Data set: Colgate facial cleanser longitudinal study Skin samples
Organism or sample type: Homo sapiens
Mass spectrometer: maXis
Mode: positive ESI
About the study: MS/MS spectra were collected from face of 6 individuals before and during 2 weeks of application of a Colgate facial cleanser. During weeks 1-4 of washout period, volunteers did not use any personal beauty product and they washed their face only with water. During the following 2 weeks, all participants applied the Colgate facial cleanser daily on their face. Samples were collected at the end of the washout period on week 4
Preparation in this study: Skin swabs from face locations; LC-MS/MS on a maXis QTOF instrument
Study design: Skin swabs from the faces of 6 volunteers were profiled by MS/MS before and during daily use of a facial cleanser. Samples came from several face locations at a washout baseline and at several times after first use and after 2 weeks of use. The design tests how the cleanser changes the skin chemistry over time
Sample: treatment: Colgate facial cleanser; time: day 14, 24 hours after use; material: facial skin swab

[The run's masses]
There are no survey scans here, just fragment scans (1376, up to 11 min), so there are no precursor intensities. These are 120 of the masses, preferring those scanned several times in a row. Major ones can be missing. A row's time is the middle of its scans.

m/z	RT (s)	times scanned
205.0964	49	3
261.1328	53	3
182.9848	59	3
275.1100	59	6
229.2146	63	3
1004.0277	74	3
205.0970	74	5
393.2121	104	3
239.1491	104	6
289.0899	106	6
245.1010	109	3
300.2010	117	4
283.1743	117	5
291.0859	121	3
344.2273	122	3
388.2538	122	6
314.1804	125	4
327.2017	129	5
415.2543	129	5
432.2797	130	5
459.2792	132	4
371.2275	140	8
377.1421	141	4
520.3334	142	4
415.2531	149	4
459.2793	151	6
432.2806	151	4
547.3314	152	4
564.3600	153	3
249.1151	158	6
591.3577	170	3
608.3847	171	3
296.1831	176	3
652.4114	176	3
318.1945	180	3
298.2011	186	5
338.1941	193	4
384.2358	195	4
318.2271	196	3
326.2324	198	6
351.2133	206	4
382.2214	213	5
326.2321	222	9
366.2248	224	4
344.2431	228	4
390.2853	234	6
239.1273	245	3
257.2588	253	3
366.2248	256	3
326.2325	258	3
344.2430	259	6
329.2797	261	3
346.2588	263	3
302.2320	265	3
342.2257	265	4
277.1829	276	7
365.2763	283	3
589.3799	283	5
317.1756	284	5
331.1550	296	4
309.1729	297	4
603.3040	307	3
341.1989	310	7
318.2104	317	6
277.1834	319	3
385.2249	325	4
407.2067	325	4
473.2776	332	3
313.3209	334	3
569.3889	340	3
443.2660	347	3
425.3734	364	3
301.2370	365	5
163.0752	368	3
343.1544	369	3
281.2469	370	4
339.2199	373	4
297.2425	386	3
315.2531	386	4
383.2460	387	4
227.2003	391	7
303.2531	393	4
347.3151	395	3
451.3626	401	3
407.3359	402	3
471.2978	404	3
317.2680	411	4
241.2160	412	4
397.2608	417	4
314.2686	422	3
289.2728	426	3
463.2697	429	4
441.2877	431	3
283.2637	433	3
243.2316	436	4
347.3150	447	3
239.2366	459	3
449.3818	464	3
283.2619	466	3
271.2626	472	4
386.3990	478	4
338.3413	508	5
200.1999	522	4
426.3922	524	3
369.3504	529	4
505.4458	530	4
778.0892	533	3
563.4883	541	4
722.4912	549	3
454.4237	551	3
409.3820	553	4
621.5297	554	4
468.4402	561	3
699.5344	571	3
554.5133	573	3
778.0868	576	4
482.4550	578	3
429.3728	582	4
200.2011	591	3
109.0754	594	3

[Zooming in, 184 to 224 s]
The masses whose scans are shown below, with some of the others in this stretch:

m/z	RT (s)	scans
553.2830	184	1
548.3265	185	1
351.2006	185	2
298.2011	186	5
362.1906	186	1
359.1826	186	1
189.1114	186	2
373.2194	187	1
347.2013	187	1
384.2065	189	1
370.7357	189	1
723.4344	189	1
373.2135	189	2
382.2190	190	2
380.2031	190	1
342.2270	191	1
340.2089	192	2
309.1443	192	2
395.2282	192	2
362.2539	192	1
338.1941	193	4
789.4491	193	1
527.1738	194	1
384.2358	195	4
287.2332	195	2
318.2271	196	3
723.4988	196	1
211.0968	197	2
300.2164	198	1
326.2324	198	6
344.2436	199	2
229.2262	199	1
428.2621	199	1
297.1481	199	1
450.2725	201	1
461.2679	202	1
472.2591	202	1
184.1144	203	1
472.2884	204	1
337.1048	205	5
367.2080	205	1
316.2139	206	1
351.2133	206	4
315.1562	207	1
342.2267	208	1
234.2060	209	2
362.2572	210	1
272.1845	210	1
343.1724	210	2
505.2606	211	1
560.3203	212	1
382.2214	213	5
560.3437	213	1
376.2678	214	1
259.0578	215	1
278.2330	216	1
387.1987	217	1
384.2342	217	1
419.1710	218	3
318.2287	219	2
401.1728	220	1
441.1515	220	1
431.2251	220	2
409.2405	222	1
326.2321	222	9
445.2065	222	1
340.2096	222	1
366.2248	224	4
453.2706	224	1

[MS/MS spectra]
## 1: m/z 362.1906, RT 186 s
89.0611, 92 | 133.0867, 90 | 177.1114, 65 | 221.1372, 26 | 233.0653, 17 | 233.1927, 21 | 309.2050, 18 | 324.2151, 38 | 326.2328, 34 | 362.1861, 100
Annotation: By mass alone: 89.0611 C4H9O2+.

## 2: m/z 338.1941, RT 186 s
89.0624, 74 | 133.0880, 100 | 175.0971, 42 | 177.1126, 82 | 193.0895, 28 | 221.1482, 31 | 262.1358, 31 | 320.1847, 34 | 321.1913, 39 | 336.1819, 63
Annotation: Precursor loses H2O to 320.1847.

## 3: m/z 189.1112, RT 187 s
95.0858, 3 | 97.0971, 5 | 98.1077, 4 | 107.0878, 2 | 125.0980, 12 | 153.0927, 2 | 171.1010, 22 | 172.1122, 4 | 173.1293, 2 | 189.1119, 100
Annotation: Composition C9H17O4+; not identified further. This scan alone may not settle the call.

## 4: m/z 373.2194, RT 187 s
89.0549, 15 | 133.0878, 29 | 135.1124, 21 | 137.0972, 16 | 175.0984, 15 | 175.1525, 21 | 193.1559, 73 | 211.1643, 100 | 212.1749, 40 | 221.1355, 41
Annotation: Best ion formula, uncertain: C19H33O7+. Some main peaks are unassigned, so the spectrum may be mixed.

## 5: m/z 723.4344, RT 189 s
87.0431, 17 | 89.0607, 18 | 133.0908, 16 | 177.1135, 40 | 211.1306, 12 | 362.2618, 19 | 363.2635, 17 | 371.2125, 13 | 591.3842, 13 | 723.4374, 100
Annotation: Best ion formula, uncertain: C32H67O17+. This scan alone may not settle the call.

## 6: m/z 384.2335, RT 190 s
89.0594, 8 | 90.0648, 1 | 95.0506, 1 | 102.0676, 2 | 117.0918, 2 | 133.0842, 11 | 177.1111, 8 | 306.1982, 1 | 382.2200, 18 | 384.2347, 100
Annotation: By mass alone: 95.0506 C6H7O+, 89.0594 C4H9O2+.

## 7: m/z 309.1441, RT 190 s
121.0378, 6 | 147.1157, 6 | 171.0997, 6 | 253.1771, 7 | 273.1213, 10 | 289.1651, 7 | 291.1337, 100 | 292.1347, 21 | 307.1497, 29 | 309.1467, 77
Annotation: Precursor loses H2O to 291.1337. Tentative formulas, best first: C15H21N2O5+, score 0.65. If right, neutral C15H20N2O5, [M+H]+. Assuming C15H21N2O5+: peaks explained: 291.1337 C15H19N2O4+, 147.1157 C11H15+.

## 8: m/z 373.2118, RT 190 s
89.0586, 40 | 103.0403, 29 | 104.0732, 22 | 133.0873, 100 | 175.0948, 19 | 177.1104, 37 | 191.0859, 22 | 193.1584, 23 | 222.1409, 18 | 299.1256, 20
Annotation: By mass alone: 89.0586 C4H9O2+.

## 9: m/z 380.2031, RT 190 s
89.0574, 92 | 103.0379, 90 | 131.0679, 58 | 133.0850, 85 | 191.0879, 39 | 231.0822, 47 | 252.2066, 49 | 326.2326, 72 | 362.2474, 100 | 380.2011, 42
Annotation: Best ion formula, uncertain: C20H30NO6+. This scan alone may not settle the call. Some main peaks are unassigned, so the spectrum may be mixed.

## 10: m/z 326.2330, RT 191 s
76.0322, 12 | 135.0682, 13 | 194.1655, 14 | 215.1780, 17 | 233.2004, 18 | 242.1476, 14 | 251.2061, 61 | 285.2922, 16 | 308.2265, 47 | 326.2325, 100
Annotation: Best ion formula, uncertain: C18H32NO4+.

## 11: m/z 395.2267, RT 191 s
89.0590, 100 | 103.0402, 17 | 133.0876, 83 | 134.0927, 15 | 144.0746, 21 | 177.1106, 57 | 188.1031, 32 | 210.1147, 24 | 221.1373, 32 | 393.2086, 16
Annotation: Best ion formula, uncertain: C18H35O9+. This scan alone may not settle the call.

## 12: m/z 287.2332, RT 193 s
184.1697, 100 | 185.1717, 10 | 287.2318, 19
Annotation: [M+H]+ of C15H30N2O3, probably carboxymethyl-dimethyl-[3-(octanoylamino)propyl]azanium, CCCCCCCC(=O)NCCC[N+](C)(C)CC(=O)[O-]. Confidence 0.81.
Peak formulas, by exact mass:
- 184.1697 C11H22NO+
- 287.2318 precursor
Candidates for C15H30N2O3 [M+H]+, with the chance of each:
- carboxymethyl-dimethyl-[3-(octanoylamino)propyl]azanium, CCCCCCCC(=O)NCCC[N+](C)(C)CC(=O)[O-]: 0.81
- other: 0.19

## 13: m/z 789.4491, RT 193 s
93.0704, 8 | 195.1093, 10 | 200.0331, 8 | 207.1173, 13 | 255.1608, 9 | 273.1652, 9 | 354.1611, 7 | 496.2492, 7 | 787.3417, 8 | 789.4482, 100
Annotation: Best ion formula, uncertain: C34H70NaO18+. Another ion of the same compound would help confirm this.

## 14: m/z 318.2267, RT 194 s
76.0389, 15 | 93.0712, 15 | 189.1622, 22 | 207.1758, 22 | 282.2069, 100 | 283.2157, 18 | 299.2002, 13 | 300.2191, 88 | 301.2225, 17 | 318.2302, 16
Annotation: Likely formula C16H31NO5 ([M+H]+, ion C16H32NO5+). Confidence 0.94.
Peak formulas, by exact mass:
- 76.0389 C2H6NO2+
- 93.0712 C7H9+
- 207.1758 C14H23O+
- 282.2069 C16H28NO3+ loss of 2 H2O
- 300.2191 C16H30NO4+ loss of H2O
- 318.2302 precursor

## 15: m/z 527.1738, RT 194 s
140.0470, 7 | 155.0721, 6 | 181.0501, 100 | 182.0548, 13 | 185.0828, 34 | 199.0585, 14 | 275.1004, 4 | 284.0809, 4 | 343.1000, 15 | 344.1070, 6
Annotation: Likely formula C24H30O13 ([M+H]+, ion C24H31O13+). This scan alone may not settle the call. Confidence 0.78.
Peak formulas, by exact mass:
- 181.0501 C9H9O4+
- 343.1000 C15H19O9+
Candidates for C24H30O13 [M+H]+, with the chance of each:
- COc1cc(C(=O)OCC2OC(Oc3cc(OC)c(OC)c(OC)c3)C(O)C(O)C2O)cc(OC)c1O: 0.15
- other: 0.85

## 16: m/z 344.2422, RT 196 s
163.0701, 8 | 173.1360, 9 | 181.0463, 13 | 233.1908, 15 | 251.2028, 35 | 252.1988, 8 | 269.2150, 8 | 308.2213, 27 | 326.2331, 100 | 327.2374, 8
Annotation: Likely formula C18H33NO5 ([M+H]+, ion C18H34NO5+). Confidence 0.70.
Peak formulas, by exact mass:
- 233.1908 C16H25O+
- 251.2028 C16H27O2+ loss of C2H7NO3
- 308.2213 C18H30NO3+ loss of 2 H2O
- 326.2331 C18H32NO4+ loss of H2O

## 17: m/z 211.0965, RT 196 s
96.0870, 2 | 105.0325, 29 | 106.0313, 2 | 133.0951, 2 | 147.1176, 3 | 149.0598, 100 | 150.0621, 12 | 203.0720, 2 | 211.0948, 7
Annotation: [M+H]+ of C11H14O4, probably 2-(2-Hydroxyethoxy)ethyl benzoate, O=C(OCCOCCO)c1ccccc1. Confidence 0.75. Likely class: Benzene and substituted derivatives.
Peak formulas, by exact mass:
- 105.0325 C7H5O+ benzoyl
- 149.0598 C9H9O2+ loss of C2H6O2
- 211.0948 precursor
Candidates for C11H14O4 [M+H]+, with the chance of each:
- 2-(2-Hydroxyethoxy)ethyl benzoate, O=C(OCCOCCO)c1ccccc1: 0.75
- other: 0.25

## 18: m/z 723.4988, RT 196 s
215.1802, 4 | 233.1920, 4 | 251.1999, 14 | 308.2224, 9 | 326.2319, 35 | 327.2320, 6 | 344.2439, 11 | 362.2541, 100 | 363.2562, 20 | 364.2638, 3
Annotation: Likely formula C18H35NO6 ([2M+H]+, ion C36H71N2O12+). Another ion of the same compound would help confirm this. Confidence 0.76.
Peak formulas, by exact mass:
- 233.1920 C16H25O+
- 251.1999 C16H27O2+
- 308.2224 C18H30NO3+
- 326.2319 C18H32NO4+
- 327.2320 C22H31O2+
- 344.2439 C18H34NO5+
- 362.2541 C18H36NO6+

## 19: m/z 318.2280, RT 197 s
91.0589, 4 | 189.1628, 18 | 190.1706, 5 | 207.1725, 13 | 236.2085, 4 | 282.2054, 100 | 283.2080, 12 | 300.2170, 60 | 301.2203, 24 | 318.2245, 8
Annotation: Likely formula C16H31NO5 ([M+H]+, ion C16H32NO5+). Confidence 0.96. Likely class: Carboxylic acids and derivatives.
Peak formulas, by exact mass:
- 189.1628 C14H21+
- 282.2054 C16H28NO3+ loss of 2 H2O
- 300.2170 C16H30NO4+ loss of H2O
- 318.2245 precursor

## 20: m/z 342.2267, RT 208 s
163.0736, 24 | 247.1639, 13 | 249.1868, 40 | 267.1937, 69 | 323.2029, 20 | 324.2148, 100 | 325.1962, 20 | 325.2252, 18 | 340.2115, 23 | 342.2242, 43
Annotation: Tentative formulas, best first: C18H32NO5+, score 0.92. Assuming C18H32NO5+: peaks explained: 324.2148 C18H30NO4+, 267.1937 C16H27O3+, 249.1868 C16H25O2+.

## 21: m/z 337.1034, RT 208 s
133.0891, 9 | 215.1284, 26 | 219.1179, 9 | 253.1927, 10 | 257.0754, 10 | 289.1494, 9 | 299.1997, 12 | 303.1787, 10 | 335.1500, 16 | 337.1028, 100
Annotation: Best ion formula, uncertain: C18H18NaO5+. Another ion of the same compound would help confirm this.

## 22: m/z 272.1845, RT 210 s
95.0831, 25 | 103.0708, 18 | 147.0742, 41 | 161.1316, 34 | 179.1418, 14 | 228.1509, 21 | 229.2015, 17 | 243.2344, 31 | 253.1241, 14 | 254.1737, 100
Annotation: Best ion formula, uncertain: C14H26NO4+.

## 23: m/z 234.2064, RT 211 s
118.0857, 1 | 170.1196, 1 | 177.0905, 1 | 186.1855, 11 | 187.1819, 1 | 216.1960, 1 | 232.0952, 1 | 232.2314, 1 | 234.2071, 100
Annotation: Likely formula C12H27NO3 ([M+H]+, ion C12H28NO3+). Confidence 0.75.
Peak formulas, by exact mass:
- 118.0857 C5H12NO2+
- 186.1855 C11H24NO+ loss of CH4O2
- 216.1960 C12H26NO2+ loss of H2O
- 234.2071 precursor
Candidates for C12H27NO3 [M+H]+, with the chance of each:
- N,N-bis(2-hydroxyethyl)octan-1-amine oxide, CCCCCCCC[N+]([O-])(CCO)CCO: 0.53
- CCCCC(CC)C[N+]([O-])(CCO)CCO (in silico): 0.04
- other: 0.43

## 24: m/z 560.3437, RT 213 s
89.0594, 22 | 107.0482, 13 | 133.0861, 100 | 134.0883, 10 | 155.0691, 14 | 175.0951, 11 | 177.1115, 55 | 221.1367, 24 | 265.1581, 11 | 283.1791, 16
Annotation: By mass alone: 89.0594 C4H9O2+.

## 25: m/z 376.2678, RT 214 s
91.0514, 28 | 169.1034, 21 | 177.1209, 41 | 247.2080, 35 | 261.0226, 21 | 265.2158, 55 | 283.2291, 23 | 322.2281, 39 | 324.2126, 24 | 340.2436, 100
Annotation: Best ion formula, uncertain: C19H38NO6+. This scan alone may not settle the call. Some main peaks are unassigned, so the spectrum may be mixed.

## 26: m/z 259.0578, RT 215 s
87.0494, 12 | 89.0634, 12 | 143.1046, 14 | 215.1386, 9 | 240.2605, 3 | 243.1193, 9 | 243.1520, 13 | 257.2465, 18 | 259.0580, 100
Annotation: Composition C12H12NaO5+; not identified further. Another ion of the same compound would help confirm this.

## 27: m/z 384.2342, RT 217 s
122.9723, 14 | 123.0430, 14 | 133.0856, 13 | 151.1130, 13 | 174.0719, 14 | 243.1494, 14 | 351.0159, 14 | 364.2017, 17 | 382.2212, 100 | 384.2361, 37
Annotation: Best ion formula, uncertain: C18H35NNaO6+. Another ion of the same compound would help confirm this.

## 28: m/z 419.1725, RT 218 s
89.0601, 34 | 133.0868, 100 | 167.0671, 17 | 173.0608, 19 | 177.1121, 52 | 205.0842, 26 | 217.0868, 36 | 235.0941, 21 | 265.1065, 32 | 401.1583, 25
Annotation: Tentatively syringaresinol, COc1cc(C2OCC3C(c4cc(OC)c(O)c(OC)c4)OCC23)cc(OC)c1O or a related isomer (C22H26O8, [M+H]+). This scan alone may not settle the call. Confidence 0.50.
Peak formulas, by exact mass:
- 89.0601 C4H9O2+
- 133.0868 C6H13O3+
- 173.0608 C11H9O2+
- 177.1121 C8H17O4+
- 217.0868 C13H13O3+
- 265.1065 C14H17O5+
- 401.1583 C22H25O7+ loss of H2O
Candidates for C22H26O8 [M+H]+, with the chance of each:
- syringaresinol, COc1cc(C2OCC3C(c4cc(OC)c(O)c(OC)c4)OCC23)cc(OC)c1O: 0.23
- other: 0.77

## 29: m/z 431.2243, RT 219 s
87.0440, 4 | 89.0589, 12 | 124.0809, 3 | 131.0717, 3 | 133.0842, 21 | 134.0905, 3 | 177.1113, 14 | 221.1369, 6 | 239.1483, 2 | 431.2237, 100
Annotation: Likely formula C19H36O9 ([M+Na]+, ion C19H36NaO9+). Another ion of the same compound would help confirm this. Confidence 0.86.
Peak formulas, by exact mass:
- 87.0440 C4H7O2+
- 89.0589 C4H9O2+
- 131.0717 C6H11O3+
- 177.1113 C8H17O4+
- 221.1369 C10H21O5+
- 239.1483 C10H23O6+
- 431.2237 precursor

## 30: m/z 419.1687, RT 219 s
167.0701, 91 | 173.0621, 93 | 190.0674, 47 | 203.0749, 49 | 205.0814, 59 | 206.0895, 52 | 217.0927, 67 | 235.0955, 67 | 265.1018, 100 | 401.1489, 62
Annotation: Composition C22H27O8+; not identified further. This scan alone may not settle the call. Some main peaks are unassigned, so the spectrum may be mixed.

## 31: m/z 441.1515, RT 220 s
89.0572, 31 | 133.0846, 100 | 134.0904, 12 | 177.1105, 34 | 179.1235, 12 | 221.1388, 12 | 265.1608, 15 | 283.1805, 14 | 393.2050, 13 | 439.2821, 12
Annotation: Elutes with scan 28, and together they fit one molecule, C22H26O8, as [M+H]+ there and [M+Na]+ here. The ion is then C22H26NaO8+.

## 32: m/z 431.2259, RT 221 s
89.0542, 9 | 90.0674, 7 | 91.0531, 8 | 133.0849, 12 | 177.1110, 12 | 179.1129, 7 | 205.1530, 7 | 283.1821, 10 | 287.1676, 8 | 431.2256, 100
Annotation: Best ion formula, uncertain: C19H36NaO9+. Another ion of the same compound would help confirm this.

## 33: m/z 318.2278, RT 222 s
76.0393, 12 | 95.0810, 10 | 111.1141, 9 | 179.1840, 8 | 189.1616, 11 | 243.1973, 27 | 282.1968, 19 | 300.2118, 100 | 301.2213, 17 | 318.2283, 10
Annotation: Best ion formula, uncertain: C16H32NO5+. This scan alone may not settle the call. Some main peaks are unassigned, so the spectrum may be mixed.

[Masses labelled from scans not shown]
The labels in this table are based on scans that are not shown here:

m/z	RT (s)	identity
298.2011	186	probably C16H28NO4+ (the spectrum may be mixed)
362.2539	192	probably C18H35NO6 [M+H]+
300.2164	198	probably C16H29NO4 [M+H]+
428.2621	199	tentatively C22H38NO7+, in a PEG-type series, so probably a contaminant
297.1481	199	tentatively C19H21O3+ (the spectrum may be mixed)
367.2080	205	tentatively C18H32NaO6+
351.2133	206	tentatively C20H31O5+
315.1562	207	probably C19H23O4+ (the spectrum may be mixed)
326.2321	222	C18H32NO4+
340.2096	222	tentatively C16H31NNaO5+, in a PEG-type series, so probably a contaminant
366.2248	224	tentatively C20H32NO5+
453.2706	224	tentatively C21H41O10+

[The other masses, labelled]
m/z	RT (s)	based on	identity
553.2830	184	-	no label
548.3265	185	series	likely an ethoxylated polymer, one of a series with steps of C2H4O
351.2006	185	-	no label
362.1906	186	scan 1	no label
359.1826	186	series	likely an ethoxylated polymer, one of a series with steps of C2H4O
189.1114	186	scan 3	probably C9H17O4+
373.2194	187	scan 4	tentatively C19H33O7+ (the spectrum may be mixed)
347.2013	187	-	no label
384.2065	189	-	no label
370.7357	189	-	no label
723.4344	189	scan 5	tentatively C32H67O17+
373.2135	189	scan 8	no label
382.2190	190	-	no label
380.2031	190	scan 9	tentatively C20H30NO6+ (the spectrum may be mixed)
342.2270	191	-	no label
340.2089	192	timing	probably [M+Na]+ of the molecule that gives 318.2271 (C16H31NO5)
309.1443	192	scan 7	no label
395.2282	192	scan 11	tentatively C18H35O9+
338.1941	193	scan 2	no label
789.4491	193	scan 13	tentatively C34H70NaO18+
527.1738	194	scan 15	probably C24H30O13 [M+H]+
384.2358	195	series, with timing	probably [M+Na]+ of the molecule that gives 362.2539 (C18H35NO6)
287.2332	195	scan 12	likely carboxymethyl-dimethyl-[3-(octanoylamino)propyl]azanium, C15H30N2O3 [M+H]+, usually a lab contaminant
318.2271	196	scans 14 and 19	probably C16H31NO5 [M+H]+
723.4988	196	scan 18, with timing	probably [2M+H]+ of the molecule that gives 362.2539 (C18H35NO6)
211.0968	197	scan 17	likely 2-(2-Hydroxyethoxy)ethyl benzoate, C11H14O4 [M+H]+, usually a lab contaminant
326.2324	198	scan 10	tentatively C18H32NO4+
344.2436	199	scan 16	probably C18H33NO5 [M+H]+
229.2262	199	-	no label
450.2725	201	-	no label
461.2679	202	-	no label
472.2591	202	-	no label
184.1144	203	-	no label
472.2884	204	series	likely an ethoxylated polymer, one of a series with steps of C2H4O
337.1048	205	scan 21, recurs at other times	tentatively C18H18NaO5+ (perhaps background, or a peak's tail)
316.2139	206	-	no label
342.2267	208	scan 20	no label
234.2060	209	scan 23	probably C12H27NO3 [M+H]+
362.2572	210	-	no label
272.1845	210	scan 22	tentatively C14H26NO4+
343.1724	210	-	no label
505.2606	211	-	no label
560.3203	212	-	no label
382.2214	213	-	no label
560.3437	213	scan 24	no label
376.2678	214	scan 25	tentatively C19H38NO6+ (the spectrum may be mixed)
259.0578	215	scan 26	probably C12H12NaO5+
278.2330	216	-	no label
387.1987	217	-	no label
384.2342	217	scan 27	tentatively C18H35NNaO6+, in a PEG-type series, so probably a contaminant
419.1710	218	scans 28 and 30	tentatively syringaresinol or an isomer, C22H26O8 [M+H]+
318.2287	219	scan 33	tentatively C16H32NO5+ (the spectrum may be mixed)
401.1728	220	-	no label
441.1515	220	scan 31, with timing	probably [M+Na]+ of the molecule that gives 419.1710 (tentatively syringaresinol or an isomer)
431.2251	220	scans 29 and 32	probably C19H36O9 [M+Na]+
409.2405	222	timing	probably [M+H]+ of the molecule that gives 431.2251 (C19H36O9)
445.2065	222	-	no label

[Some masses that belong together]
- At 192 s, 3 masses probably come from one molecule, C18H35NO6: 362.2539 [M+H]+, 384.2358 [M+Na]+ and 723.4988 [2M+H]+.
- At 196 s, 2 masses probably come from one molecule, C16H31NO5: 318.2271 [M+H]+ and 340.2089 [M+Na]+.
- At 218 s, 2 masses probably come from one molecule, tentatively syringaresinol or an isomer (C22H26O8): 419.1710 [M+H]+ and 441.1515 [M+Na]+.
- At 220 s, 2 masses probably come from one molecule, C19H36O9: 431.2251 [M+Na]+ and 409.2405 [M+H]+.